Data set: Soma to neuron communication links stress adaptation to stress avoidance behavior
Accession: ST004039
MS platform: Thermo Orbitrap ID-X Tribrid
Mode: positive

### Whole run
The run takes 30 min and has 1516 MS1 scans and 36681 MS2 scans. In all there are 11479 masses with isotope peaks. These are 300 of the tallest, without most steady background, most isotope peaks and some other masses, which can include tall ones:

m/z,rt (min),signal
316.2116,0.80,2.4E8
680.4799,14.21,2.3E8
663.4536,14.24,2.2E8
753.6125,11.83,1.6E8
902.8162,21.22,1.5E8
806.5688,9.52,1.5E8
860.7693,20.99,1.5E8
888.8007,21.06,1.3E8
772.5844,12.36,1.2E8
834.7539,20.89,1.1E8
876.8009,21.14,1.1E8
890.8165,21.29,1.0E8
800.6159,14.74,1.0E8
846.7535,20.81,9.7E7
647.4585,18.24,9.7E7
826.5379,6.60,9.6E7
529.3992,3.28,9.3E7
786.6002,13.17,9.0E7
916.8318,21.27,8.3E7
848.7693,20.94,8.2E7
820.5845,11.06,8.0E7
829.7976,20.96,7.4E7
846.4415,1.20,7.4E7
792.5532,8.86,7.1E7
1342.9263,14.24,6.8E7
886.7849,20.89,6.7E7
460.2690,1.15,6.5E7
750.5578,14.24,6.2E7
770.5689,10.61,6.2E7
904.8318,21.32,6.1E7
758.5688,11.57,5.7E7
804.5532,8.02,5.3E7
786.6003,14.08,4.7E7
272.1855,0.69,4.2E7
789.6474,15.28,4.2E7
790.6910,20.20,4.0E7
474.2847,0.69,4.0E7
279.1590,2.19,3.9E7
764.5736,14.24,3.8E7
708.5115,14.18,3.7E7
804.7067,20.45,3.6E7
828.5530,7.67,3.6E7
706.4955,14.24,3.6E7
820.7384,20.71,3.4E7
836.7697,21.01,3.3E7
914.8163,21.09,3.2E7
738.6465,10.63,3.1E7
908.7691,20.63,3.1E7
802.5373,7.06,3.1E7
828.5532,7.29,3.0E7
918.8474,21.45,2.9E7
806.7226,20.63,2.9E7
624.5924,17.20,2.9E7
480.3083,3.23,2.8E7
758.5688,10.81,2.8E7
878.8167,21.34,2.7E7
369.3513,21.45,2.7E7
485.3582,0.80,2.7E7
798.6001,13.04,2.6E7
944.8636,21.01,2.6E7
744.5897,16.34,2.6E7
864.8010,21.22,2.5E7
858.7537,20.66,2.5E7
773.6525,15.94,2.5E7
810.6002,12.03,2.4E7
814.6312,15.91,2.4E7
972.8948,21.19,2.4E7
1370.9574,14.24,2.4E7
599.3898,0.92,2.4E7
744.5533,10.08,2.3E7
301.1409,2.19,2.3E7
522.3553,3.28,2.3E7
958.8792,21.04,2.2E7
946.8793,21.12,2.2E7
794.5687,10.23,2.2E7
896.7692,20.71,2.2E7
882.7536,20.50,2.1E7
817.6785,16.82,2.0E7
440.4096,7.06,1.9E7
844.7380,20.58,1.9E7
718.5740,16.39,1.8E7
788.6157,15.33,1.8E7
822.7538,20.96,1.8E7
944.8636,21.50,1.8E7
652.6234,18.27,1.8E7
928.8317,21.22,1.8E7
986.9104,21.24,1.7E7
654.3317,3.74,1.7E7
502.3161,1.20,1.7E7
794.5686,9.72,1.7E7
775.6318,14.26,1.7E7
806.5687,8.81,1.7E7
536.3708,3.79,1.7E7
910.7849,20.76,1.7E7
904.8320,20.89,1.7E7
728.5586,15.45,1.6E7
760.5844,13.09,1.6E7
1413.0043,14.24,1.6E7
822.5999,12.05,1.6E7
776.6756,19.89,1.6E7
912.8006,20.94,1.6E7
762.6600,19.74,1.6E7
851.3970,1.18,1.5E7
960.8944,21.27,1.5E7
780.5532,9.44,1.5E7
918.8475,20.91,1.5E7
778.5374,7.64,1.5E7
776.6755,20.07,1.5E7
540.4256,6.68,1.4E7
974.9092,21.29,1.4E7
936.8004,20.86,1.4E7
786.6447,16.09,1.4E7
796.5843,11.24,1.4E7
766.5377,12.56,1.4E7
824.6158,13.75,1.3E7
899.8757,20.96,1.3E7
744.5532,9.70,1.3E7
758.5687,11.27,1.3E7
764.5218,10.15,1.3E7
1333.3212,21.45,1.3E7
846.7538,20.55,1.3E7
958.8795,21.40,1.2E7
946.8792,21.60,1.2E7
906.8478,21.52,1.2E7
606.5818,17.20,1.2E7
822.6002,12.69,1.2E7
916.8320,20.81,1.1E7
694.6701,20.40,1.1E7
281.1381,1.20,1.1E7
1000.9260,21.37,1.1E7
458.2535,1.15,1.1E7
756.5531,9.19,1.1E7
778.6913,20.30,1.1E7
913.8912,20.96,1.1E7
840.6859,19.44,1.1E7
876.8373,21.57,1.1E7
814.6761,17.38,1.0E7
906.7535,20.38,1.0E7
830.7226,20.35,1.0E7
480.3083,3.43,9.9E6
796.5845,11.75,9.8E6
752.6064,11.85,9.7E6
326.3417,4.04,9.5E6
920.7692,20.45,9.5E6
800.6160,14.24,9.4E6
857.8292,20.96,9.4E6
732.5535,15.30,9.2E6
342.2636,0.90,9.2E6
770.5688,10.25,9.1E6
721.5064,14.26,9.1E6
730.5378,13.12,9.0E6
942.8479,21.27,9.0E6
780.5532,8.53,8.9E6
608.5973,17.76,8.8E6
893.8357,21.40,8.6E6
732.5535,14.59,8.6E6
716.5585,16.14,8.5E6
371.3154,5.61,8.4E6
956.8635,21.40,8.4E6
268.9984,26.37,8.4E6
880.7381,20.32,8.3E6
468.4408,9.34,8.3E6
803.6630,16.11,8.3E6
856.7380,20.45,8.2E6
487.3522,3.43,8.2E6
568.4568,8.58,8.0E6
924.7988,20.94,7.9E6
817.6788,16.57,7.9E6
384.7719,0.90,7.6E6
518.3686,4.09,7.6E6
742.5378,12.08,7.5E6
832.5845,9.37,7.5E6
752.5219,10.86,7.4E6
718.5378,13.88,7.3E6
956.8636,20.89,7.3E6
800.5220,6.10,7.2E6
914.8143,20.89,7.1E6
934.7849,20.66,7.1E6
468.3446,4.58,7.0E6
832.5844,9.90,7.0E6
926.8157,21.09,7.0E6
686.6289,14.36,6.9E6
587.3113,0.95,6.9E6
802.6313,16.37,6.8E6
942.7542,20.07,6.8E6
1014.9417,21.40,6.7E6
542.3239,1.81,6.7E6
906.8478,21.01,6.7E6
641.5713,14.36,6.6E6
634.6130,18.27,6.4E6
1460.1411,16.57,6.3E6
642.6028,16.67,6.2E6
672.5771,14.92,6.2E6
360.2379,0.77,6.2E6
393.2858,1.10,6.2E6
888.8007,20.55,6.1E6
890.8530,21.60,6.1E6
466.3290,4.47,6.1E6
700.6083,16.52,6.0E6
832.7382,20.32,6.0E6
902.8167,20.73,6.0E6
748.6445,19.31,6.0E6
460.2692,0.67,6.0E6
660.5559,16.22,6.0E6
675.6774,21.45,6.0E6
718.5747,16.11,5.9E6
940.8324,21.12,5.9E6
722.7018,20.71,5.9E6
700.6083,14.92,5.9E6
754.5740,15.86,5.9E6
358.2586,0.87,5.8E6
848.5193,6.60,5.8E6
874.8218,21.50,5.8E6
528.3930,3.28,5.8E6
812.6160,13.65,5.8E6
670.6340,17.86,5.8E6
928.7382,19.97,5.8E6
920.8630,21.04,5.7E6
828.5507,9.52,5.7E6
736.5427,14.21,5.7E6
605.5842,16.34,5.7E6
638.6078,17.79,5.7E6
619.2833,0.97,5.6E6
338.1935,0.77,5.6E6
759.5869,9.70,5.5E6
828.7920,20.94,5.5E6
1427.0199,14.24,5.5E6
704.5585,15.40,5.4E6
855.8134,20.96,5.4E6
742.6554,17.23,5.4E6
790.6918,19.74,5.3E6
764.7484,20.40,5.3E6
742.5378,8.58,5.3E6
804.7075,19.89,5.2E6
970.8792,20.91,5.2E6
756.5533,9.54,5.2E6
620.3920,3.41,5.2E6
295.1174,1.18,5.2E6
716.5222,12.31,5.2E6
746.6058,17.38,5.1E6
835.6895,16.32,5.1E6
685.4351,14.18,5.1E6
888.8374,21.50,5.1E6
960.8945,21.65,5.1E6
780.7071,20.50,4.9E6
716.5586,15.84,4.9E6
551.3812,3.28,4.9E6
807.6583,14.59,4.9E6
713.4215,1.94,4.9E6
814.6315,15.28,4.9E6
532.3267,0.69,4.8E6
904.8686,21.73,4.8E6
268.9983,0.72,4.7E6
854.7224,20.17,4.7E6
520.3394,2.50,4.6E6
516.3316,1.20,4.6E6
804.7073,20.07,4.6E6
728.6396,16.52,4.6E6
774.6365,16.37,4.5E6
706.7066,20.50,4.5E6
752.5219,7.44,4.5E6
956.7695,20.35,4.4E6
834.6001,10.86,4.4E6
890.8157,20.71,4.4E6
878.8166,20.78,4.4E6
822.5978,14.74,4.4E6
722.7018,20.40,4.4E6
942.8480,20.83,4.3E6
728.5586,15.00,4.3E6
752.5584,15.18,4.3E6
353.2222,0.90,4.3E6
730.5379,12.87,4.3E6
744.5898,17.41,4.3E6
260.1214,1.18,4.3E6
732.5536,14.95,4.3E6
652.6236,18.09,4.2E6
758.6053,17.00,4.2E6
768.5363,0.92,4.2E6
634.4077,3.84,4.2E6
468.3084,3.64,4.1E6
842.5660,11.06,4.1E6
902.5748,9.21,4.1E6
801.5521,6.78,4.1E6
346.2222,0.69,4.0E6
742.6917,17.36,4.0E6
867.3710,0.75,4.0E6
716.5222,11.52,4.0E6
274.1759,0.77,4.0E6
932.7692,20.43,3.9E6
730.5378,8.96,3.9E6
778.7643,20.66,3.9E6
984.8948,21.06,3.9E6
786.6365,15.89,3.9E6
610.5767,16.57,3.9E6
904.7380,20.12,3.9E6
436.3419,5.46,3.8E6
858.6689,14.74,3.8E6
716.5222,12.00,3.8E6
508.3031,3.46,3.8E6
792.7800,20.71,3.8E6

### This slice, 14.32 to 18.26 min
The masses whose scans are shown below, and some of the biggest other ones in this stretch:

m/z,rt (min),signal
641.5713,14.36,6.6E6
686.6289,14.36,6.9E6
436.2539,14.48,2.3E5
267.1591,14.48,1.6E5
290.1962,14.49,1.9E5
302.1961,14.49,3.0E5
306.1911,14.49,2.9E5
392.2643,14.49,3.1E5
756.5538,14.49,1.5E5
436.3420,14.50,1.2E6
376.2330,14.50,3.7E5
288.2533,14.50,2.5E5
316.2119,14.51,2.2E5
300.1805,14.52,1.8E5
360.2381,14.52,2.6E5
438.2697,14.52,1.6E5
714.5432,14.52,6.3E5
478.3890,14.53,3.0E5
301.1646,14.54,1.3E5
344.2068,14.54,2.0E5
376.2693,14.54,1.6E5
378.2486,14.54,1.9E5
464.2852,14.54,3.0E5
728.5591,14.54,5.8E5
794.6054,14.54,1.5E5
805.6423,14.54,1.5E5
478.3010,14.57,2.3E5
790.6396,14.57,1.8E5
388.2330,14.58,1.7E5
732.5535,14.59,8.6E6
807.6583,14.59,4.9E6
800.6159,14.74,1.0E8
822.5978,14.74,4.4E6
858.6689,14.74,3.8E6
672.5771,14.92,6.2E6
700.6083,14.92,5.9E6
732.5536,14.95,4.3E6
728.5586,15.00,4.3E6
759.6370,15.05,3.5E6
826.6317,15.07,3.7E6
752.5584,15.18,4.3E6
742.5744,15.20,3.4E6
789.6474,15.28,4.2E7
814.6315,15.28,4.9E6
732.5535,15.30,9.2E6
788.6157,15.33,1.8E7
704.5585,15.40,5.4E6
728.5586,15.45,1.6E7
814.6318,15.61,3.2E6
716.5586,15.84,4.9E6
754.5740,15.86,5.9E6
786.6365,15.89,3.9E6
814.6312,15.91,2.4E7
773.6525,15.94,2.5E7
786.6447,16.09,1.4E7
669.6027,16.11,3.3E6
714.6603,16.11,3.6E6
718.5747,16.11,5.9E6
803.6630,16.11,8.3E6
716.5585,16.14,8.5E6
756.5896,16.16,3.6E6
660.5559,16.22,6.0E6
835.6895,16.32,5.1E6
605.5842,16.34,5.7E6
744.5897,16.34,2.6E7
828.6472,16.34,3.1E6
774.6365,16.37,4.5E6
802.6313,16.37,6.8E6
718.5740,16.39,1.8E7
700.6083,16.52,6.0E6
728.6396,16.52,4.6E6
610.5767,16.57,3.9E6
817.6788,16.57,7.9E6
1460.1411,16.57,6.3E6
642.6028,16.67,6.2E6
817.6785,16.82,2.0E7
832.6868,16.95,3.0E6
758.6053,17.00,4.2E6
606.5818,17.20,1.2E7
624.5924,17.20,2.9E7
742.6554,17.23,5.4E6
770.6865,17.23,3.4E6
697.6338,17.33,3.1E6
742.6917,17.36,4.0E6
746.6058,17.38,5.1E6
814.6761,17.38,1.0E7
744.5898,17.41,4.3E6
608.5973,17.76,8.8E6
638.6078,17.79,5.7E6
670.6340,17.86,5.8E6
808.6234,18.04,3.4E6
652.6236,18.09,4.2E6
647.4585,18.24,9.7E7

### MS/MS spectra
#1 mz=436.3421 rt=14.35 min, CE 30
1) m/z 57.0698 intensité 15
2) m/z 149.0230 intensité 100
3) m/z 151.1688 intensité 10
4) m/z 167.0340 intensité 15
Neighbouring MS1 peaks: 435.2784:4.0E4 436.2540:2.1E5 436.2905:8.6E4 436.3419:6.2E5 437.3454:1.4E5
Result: C26H46NO4+; most likely C26H42O4 as [M+NH4]+. No structure assigned. (p = 0.97). Class: Benzene and substituted derivatives.
Annotated peaks: 57.0698: C4H9+; 149.0230: C8H5O3+; 167.0340: C8H7O4+
Ranked candidates for C26H42O4 [M+NH4]+: 0.10 Dinonyl phthalate, CCCCCCCCCOC(=O)c1ccccc1C(=O)OCCCCCCCCC; 0.05 bis(2-ethylheptyl) benzene-1,2-dicarboxylate, CCCCCC(CC)COC(=O)c1ccccc1C(=O)OCC(CC)CCCCC; 0.05 Di(2,6-dimethyl-4-heptyl) phthalate, CC(C)CC(CC(C)C)OC(=O)c1ccccc1C(=O)OC(CC(C)C)CC(C)C; 0.04 dinonan-2-yl benzene-1,3-dicarboxylate, CCCCCCCC(C)OC(=O)c1cccc(C(=O)OC(C)CCCCCCC)c1; 0.76 other

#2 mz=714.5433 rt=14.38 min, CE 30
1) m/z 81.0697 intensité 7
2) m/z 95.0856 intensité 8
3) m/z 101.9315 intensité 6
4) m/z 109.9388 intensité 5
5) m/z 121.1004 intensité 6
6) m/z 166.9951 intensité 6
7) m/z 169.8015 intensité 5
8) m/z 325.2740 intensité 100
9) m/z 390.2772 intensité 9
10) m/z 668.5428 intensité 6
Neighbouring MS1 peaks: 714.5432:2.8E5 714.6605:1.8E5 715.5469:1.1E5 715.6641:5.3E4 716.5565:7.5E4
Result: Composition C40H77NO7P+; not identified further. (p = 0.99). Class: Glycerophospholipids.
Annotated peaks: 81.0697: C6H9+; 95.0856: C7H11+; 121.1004: C9H13+; 325.2740: C20H37O3+; 390.2772: C20H41NO4P+

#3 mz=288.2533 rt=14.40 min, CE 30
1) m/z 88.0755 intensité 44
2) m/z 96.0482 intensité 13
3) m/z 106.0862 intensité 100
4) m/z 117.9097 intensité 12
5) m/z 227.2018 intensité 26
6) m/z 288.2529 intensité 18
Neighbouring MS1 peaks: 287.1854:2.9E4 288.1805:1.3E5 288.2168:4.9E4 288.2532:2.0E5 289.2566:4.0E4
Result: [M+H]+ of C16H33NO3: Lauryl diethanolamide, CCCCCCCCCCCC(=O)N(CCO)CCO, or an isomer much like it. (p = 0.98). Class: Fatty Acyls.
Annotated peaks: 88.0755: C4H10NO+; 106.0862: C4H12NO2+; 288.2529: C16H34NO3+ (precursor)
Ranked candidates for C16H33NO3 [M+H]+: 0.16 Lauryl diethanolamide, CCCCCCCCCCCC(=O)N(CCO)CCO; 0.84 other

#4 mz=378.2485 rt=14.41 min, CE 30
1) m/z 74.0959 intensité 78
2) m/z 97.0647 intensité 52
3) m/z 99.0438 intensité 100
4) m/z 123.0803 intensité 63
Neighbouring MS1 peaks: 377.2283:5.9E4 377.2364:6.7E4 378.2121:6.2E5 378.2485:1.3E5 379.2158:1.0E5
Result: Composition C18H36NO7+; not identified further. (p = 0.90).
Annotated peaks: 74.0959: C4H12N+; 97.0647: C6H9O+; 99.0438: C5H7O2+; 123.0803: C8H11O+

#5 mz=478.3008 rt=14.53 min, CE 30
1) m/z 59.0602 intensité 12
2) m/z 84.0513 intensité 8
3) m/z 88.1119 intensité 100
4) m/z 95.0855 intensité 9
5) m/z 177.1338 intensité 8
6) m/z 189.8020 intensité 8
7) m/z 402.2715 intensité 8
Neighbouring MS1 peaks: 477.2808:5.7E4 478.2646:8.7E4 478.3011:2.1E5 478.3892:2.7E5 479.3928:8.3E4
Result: Low-mass fragments fit 95.0855 C7H11+, 88.1119 C5H14N+, 59.0602 C2H7N2+. The spectrum may be mixed.

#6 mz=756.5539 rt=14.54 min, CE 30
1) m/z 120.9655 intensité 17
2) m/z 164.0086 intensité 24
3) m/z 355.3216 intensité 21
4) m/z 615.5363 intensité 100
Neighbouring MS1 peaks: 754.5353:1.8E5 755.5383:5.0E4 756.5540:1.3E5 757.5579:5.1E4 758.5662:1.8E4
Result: Composition C42H79NO8P+; not identified further.

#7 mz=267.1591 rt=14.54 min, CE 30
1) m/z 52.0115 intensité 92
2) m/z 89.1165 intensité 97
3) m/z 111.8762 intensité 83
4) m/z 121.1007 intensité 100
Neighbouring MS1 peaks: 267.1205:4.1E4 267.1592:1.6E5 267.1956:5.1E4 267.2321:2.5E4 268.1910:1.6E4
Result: Composition C15H23O4+; not identified further. This scan alone may not settle the call. Much of the strong signal is not assigned to this ion.

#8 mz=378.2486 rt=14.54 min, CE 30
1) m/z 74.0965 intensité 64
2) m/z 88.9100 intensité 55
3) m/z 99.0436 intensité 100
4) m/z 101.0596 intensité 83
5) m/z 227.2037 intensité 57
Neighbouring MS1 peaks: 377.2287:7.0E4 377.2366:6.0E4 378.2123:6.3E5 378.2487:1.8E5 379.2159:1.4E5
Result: Composition C18H36NO7+; not identified further. This scan alone may not settle the call. (p = 0.96) The spectrum may be mixed.
Annotated peaks: 99.0436: C5H7O2+; 101.0596: C5H9O2+

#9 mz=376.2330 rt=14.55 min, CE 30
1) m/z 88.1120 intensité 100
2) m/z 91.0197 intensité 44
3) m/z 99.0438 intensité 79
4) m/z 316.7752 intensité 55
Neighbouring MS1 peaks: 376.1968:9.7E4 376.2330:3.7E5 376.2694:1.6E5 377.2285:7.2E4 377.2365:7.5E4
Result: Ion formula probably C18H34NO7+. This scan alone may not settle the call. (p = 0.75).
Annotated peaks: 88.1120: C5H14N+; 99.0438: C5H7O2+

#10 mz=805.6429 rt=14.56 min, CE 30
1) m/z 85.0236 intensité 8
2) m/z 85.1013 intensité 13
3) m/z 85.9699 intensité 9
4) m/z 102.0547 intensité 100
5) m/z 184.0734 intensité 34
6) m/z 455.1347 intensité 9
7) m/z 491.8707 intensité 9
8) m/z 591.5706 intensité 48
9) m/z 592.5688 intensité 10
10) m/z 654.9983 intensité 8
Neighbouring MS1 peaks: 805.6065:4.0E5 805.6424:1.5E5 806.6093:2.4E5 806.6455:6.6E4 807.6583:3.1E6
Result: Low-mass fragments fit 102.0547 C4H8NO2+, 85.1013 C6H13+. The spectrum may be mixed.

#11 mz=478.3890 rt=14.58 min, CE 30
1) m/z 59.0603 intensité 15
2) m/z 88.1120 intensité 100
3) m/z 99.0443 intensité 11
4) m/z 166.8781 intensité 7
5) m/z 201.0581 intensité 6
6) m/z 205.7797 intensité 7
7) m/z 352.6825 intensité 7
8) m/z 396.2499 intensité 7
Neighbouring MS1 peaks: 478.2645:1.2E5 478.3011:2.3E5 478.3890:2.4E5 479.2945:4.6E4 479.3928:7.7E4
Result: Ion formula probably C29H52NO4+. This scan alone may not settle the call. (p = 0.83) The spectrum may be mixed.
Annotated peaks: 88.1120: C5H14N+; 99.0443: C5H7O2+

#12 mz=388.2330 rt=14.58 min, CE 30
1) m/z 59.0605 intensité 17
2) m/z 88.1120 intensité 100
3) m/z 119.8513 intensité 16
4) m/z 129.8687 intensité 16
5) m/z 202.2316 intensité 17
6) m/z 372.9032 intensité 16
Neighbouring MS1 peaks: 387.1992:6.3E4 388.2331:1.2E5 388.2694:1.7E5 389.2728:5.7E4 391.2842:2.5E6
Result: Low-mass fragments fit 88.1120 C5H14N+, 59.0605 C2H7N2+. The spectrum may be mixed.

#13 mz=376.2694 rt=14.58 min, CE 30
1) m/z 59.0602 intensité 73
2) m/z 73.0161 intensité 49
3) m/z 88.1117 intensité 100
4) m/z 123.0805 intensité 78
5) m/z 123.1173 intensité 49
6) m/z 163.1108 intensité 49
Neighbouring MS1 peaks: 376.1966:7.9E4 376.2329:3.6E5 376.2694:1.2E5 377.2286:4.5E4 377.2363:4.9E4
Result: Ion formula probably C19H38NO6+. This scan alone may not settle the call. (p = 0.87) The spectrum may be mixed.
Annotated peaks: 88.1117: C5H14N+; 123.0805: C8H11O+; 123.1173: C9H15+; 163.1108: C11H15O+

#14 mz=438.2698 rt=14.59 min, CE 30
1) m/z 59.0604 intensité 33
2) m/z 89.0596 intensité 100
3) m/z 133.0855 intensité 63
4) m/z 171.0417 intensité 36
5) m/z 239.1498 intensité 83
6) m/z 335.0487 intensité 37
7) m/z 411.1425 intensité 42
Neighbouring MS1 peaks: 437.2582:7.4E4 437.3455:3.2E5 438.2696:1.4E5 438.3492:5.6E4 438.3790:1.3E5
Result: Ion formula probably C20H40NO9+. This scan alone may not settle the call. The spectrum may be mixed.

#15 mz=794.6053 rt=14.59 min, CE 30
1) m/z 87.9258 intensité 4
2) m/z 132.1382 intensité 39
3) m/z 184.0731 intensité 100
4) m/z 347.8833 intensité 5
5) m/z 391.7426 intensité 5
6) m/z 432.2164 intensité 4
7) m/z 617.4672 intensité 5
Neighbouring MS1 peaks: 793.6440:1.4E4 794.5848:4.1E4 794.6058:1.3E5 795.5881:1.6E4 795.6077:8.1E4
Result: C46H85NO7P+; most likely C46H84NO7P as [M+H]+. No structure assigned. (p = 0.75).
Annotated peaks: 132.1382: C7H18NO+; 184.0731: C5H15NO4P+; 617.4672: C38H66O4P+

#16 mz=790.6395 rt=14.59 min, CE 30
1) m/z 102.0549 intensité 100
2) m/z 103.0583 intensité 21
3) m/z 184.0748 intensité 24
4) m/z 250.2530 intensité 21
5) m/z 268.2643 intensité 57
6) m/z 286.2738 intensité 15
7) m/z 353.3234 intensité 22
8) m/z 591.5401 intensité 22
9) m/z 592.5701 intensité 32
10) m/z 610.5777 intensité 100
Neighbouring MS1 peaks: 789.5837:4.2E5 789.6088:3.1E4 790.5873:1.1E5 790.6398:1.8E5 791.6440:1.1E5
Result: Composition C44H88NO10+; not identified further.

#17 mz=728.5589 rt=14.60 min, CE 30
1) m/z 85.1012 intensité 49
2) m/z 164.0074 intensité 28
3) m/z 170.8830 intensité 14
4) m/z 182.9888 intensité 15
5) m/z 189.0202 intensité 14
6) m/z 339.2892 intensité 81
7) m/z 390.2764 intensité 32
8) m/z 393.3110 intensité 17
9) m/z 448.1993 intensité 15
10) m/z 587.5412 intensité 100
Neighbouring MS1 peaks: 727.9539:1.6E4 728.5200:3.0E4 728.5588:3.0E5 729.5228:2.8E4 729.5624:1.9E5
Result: Composition C41H79NO7P+; not identified further. (p = 0.99). Class: Glycerophospholipids.
Annotated peaks: 85.1012: C6H13+; 339.2892: C21H39O3+; 390.2764: C20H41NO4P+; 393.3110: C21H46O4P+

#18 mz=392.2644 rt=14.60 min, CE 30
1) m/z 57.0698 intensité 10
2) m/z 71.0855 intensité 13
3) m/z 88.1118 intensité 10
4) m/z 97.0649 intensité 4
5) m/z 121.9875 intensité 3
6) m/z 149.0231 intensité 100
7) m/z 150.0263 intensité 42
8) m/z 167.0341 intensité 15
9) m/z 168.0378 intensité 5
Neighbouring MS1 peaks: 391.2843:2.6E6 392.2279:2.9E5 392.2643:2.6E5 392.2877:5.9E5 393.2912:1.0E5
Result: Ion formula probably C19H38NO7+. This ion alone may not settle the call. (p = 0.70) The spectrum may be mixed.
Annotated peaks: 57.0698: C4H9+; 71.0855: C5H11+; 88.1118: C5H14N+; 97.0649: C6H9O+; 149.0231: C8H5O3+; 167.0341: C8H7O4+

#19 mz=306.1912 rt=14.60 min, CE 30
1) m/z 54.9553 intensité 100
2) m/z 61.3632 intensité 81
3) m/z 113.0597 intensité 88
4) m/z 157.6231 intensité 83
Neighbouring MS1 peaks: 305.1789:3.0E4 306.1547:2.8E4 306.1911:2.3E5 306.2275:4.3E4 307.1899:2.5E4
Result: Ion formula probably C14H28NO6+. This scan alone may not settle the call. Much of the strong signal is not assigned to this ion.

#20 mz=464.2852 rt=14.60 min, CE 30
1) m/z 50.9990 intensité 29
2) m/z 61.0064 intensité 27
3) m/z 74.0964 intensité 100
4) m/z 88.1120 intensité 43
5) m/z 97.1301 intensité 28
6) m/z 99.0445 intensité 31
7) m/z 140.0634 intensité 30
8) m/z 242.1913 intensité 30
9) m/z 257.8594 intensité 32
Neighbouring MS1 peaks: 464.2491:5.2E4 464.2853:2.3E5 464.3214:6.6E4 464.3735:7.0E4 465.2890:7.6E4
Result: Ion formula probably C22H42NO9+. This ion alone may not settle the call. (p = 0.70).
Annotated peaks: 74.0964: C4H12N+; 88.1120: C5H14N+; 99.0445: C5H7O2+

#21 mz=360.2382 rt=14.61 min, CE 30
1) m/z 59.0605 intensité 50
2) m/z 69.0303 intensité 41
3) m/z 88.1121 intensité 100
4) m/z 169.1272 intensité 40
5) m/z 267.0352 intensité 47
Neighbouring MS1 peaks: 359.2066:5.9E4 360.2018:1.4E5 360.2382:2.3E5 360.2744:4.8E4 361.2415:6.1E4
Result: Ion formula probably C18H34NO6+. This scan alone may not settle the call. Much of the strong signal is not assigned to this ion. The spectrum may be mixed.

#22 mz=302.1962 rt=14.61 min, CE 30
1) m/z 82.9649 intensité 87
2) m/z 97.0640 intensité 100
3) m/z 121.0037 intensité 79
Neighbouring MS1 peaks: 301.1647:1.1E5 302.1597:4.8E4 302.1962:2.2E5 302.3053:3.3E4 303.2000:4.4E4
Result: Ion formula probably C15H28NO5+. This scan alone may not settle the call.

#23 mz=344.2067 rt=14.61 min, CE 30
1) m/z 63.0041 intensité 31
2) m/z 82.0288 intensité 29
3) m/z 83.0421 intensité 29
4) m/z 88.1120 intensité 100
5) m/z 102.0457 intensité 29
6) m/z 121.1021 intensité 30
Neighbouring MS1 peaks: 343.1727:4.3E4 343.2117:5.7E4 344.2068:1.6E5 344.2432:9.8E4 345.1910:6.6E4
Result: Ion formula probably C17H30NO6+. This ion alone may not settle the call. (p = 0.84) The spectrum may be mixed.
Annotated peaks: 82.0288: C4H4NO+; 88.1120: C5H14N+; 102.0457: C8H6+•

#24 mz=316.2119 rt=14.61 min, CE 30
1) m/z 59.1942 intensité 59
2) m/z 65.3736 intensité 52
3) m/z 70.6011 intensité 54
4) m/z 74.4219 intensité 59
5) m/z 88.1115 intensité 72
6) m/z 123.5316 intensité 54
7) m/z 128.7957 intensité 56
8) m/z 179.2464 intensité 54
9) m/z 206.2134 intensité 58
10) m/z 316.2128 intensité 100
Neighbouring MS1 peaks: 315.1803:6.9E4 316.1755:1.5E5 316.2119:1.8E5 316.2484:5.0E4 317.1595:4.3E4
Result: Ion formula probably C16H30NO5+. This scan alone may not settle the call. Much of the strong signal is not assigned to this ion. The spectrum may be mixed.

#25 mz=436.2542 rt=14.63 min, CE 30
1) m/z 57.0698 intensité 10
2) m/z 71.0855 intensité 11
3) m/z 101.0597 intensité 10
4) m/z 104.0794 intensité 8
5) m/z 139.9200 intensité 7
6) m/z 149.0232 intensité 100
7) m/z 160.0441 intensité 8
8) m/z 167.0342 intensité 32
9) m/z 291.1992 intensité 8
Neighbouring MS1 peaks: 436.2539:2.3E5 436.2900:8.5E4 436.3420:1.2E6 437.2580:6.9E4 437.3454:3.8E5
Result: Low-mass fragments fit 101.0597 C5H9O2+, 71.0855 C5H11+, 57.0698 C4H9+. The spectrum may be mixed.

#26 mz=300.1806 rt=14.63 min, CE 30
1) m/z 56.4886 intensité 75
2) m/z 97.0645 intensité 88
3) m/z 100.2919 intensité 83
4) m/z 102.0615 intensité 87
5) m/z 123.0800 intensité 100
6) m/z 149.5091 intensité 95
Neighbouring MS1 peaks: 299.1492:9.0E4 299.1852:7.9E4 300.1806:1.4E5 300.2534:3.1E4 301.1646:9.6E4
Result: Ion formula probably C15H26NO5+. Much of the strong signal is not assigned to this ion.

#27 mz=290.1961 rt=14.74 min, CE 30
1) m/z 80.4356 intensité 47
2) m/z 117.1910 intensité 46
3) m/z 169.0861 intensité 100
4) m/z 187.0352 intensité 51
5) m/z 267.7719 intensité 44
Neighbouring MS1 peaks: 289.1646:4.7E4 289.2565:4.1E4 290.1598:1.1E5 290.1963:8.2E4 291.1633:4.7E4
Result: Ion formula probably C14H28NO5+. This scan alone may not settle the call. Much of the strong signal is not assigned to this ion. The spectrum may be mixed.

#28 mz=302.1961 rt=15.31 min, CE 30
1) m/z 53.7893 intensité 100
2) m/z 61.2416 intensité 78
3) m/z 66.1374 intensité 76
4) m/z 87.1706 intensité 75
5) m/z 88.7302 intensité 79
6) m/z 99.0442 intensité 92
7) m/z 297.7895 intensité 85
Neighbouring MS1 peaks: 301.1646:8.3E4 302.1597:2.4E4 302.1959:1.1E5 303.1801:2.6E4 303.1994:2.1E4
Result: Ion formula probably C15H28NO5+. This scan alone may not settle the call. Much of the strong signal is not assigned to this ion.

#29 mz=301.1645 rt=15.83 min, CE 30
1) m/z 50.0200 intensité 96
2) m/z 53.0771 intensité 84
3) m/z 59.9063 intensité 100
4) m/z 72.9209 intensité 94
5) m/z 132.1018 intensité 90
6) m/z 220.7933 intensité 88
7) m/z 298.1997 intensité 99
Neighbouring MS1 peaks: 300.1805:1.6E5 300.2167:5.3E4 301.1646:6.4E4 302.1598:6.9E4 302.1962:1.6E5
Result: Ion formula probably C15H25O6+. This ion alone may not settle the call. Much of the strong signal is not assigned to this ion.

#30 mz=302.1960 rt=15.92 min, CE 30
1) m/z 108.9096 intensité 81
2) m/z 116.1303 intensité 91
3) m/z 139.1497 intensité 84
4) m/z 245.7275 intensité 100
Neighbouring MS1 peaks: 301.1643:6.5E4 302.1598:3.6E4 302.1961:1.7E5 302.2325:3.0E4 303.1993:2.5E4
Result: Ion formula probably C15H28NO5+. This scan alone may not settle the call. Much of the strong signal is not assigned to this ion.

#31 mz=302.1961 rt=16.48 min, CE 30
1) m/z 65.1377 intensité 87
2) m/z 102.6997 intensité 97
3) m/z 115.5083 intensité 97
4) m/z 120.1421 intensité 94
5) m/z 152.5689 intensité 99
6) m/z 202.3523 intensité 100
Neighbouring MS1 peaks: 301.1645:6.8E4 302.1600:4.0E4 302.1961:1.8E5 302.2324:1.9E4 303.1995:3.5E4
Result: Composition C15H28NO5+; not identified further. This scan alone may not settle the call. Much of the strong signal is not assigned to this ion.

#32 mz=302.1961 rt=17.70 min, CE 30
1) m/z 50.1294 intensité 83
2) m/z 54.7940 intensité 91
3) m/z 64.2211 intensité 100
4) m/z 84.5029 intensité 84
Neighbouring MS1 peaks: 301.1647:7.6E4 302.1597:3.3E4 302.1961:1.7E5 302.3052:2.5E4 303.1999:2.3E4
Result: Ion formula probably C15H28NO5+. This scan alone may not settle the call. Much of the strong signal is not assigned to this ion.

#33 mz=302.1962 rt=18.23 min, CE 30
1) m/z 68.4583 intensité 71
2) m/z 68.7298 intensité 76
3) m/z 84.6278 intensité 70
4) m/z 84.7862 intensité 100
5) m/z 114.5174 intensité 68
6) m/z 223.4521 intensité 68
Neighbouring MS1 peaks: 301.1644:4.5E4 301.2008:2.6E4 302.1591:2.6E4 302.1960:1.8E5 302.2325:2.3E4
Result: Ion formula probably C15H28NO5+. This scan alone may not settle the call. Much of the strong signal is not assigned to this ion.

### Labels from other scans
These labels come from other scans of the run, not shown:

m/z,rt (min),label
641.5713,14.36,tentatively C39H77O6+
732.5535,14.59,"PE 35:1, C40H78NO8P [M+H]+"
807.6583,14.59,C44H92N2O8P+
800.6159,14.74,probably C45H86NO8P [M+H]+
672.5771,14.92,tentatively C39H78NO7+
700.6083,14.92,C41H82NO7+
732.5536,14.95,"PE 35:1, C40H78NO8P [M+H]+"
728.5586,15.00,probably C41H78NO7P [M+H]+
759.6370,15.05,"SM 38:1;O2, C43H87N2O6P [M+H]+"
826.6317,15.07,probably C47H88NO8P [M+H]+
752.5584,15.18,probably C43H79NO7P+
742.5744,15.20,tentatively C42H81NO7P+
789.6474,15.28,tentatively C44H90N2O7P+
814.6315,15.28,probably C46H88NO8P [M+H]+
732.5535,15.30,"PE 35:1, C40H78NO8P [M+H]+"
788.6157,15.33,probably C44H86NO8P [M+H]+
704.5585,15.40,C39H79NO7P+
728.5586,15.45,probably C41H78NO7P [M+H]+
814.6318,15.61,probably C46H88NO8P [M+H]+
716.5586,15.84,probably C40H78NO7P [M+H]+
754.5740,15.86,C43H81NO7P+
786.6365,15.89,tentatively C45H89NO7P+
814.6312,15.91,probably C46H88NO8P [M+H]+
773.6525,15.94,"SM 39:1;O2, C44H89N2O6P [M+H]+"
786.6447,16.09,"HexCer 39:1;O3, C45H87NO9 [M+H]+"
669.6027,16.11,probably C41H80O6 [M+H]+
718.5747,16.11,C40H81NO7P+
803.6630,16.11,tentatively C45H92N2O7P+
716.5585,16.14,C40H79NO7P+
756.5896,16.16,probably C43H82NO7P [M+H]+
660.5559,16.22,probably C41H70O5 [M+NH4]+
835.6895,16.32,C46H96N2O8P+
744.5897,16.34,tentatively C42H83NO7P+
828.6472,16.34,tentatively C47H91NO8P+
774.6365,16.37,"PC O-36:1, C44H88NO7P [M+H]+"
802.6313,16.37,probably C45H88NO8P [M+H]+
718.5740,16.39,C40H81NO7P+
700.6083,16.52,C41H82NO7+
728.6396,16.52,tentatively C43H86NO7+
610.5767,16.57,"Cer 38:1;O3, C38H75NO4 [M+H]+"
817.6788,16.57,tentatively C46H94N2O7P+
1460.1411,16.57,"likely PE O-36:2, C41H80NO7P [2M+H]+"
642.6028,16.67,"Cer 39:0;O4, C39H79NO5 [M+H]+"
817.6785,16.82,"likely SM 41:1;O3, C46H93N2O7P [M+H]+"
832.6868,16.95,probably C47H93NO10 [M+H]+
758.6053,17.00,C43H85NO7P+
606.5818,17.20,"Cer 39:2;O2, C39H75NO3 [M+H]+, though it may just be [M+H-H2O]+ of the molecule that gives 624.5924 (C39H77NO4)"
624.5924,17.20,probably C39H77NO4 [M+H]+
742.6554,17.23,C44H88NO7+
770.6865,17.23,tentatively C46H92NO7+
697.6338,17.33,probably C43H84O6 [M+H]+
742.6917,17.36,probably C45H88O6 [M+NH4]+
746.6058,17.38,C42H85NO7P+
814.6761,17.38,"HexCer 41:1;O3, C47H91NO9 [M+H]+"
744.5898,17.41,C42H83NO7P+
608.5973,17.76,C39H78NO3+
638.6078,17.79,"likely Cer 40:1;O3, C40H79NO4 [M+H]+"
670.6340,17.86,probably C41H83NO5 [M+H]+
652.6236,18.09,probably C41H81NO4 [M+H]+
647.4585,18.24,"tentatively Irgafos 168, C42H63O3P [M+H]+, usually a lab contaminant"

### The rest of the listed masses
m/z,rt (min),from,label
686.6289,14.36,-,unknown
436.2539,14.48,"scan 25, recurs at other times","unknown (perhaps background, or a peak's tail)"
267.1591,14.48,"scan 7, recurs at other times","probably C15H23O4+ (the spectrum may be mixed) (perhaps background, or a peak's tail)"
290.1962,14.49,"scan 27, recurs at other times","tentatively C14H28NO5+ (the spectrum may be mixed) (perhaps background, or a peak's tail)"
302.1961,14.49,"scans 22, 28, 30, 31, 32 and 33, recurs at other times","tentatively C15H28NO5+ (perhaps background, or a peak's tail)"
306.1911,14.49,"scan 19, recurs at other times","tentatively C14H28NO6+ (the spectrum may be mixed) (perhaps background, or a peak's tail)"
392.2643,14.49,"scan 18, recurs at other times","tentatively C19H38NO7+ (the spectrum may be mixed) (perhaps background, or a peak's tail)"
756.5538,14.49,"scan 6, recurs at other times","probably C42H79NO8P+ (perhaps background, or a peak's tail)"
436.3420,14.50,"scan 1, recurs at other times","probably C26H42O4 [M+NH4]+ (perhaps background, or a peak's tail)"
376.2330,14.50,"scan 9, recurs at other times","tentatively C18H34NO7+ (perhaps background, or a peak's tail)"
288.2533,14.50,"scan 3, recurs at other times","Lauryl diethanolamide or an isomer, C16H33NO3 [M+H]+, usually a lab contaminant (perhaps background, or a peak's tail)"
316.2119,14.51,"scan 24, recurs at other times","tentatively C16H30NO5+ (the spectrum may be mixed) (perhaps background, or a peak's tail)"
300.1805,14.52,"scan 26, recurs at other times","tentatively C15H26NO5+ (the spectrum may be mixed) (perhaps background, or a peak's tail)"
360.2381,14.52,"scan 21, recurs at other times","tentatively C18H34NO6+ (the spectrum may be mixed) (perhaps background, or a peak's tail)"
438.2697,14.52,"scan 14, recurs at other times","tentatively C20H40NO9+ (the spectrum may be mixed) (perhaps background, or a peak's tail)"
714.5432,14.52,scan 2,C40H77NO7P+
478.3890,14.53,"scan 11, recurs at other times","tentatively C29H52NO4+ (the spectrum may be mixed) (perhaps background, or a peak's tail)"
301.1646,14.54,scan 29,tentatively C15H25O6+ (the spectrum may be mixed)
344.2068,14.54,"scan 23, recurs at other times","tentatively C17H30NO6+ (the spectrum may be mixed) (perhaps background, or a peak's tail)"
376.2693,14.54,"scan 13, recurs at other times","tentatively C19H38NO6+ (the spectrum may be mixed) (perhaps background, or a peak's tail)"
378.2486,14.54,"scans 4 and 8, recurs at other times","C18H36NO7+ (perhaps background, or a peak's tail)"
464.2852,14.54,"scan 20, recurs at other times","tentatively C22H42NO9+ (perhaps background, or a peak's tail)"
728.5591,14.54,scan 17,C41H79NO7P+
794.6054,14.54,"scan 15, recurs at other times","probably C46H84NO7P [M+H]+ (perhaps background, or a peak's tail)"
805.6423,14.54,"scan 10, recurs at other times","unknown (perhaps background, or a peak's tail)"
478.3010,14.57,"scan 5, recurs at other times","unknown (perhaps background, or a peak's tail)"
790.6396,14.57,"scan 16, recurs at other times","probably C44H88NO10+ (perhaps background, or a peak's tail)"
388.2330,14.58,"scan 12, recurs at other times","unknown (perhaps background, or a peak's tail)"
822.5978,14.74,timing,probably [M+Na]+ of the molecule that gives 800.6159 (C45H86NO8P)
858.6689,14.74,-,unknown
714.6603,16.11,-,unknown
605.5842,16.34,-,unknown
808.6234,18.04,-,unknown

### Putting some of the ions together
- At 14.74 min, 2 masses probably come from one molecule, C45H86NO8P: 800.6159 [M+H]+ and 822.5978 [M+Na]+.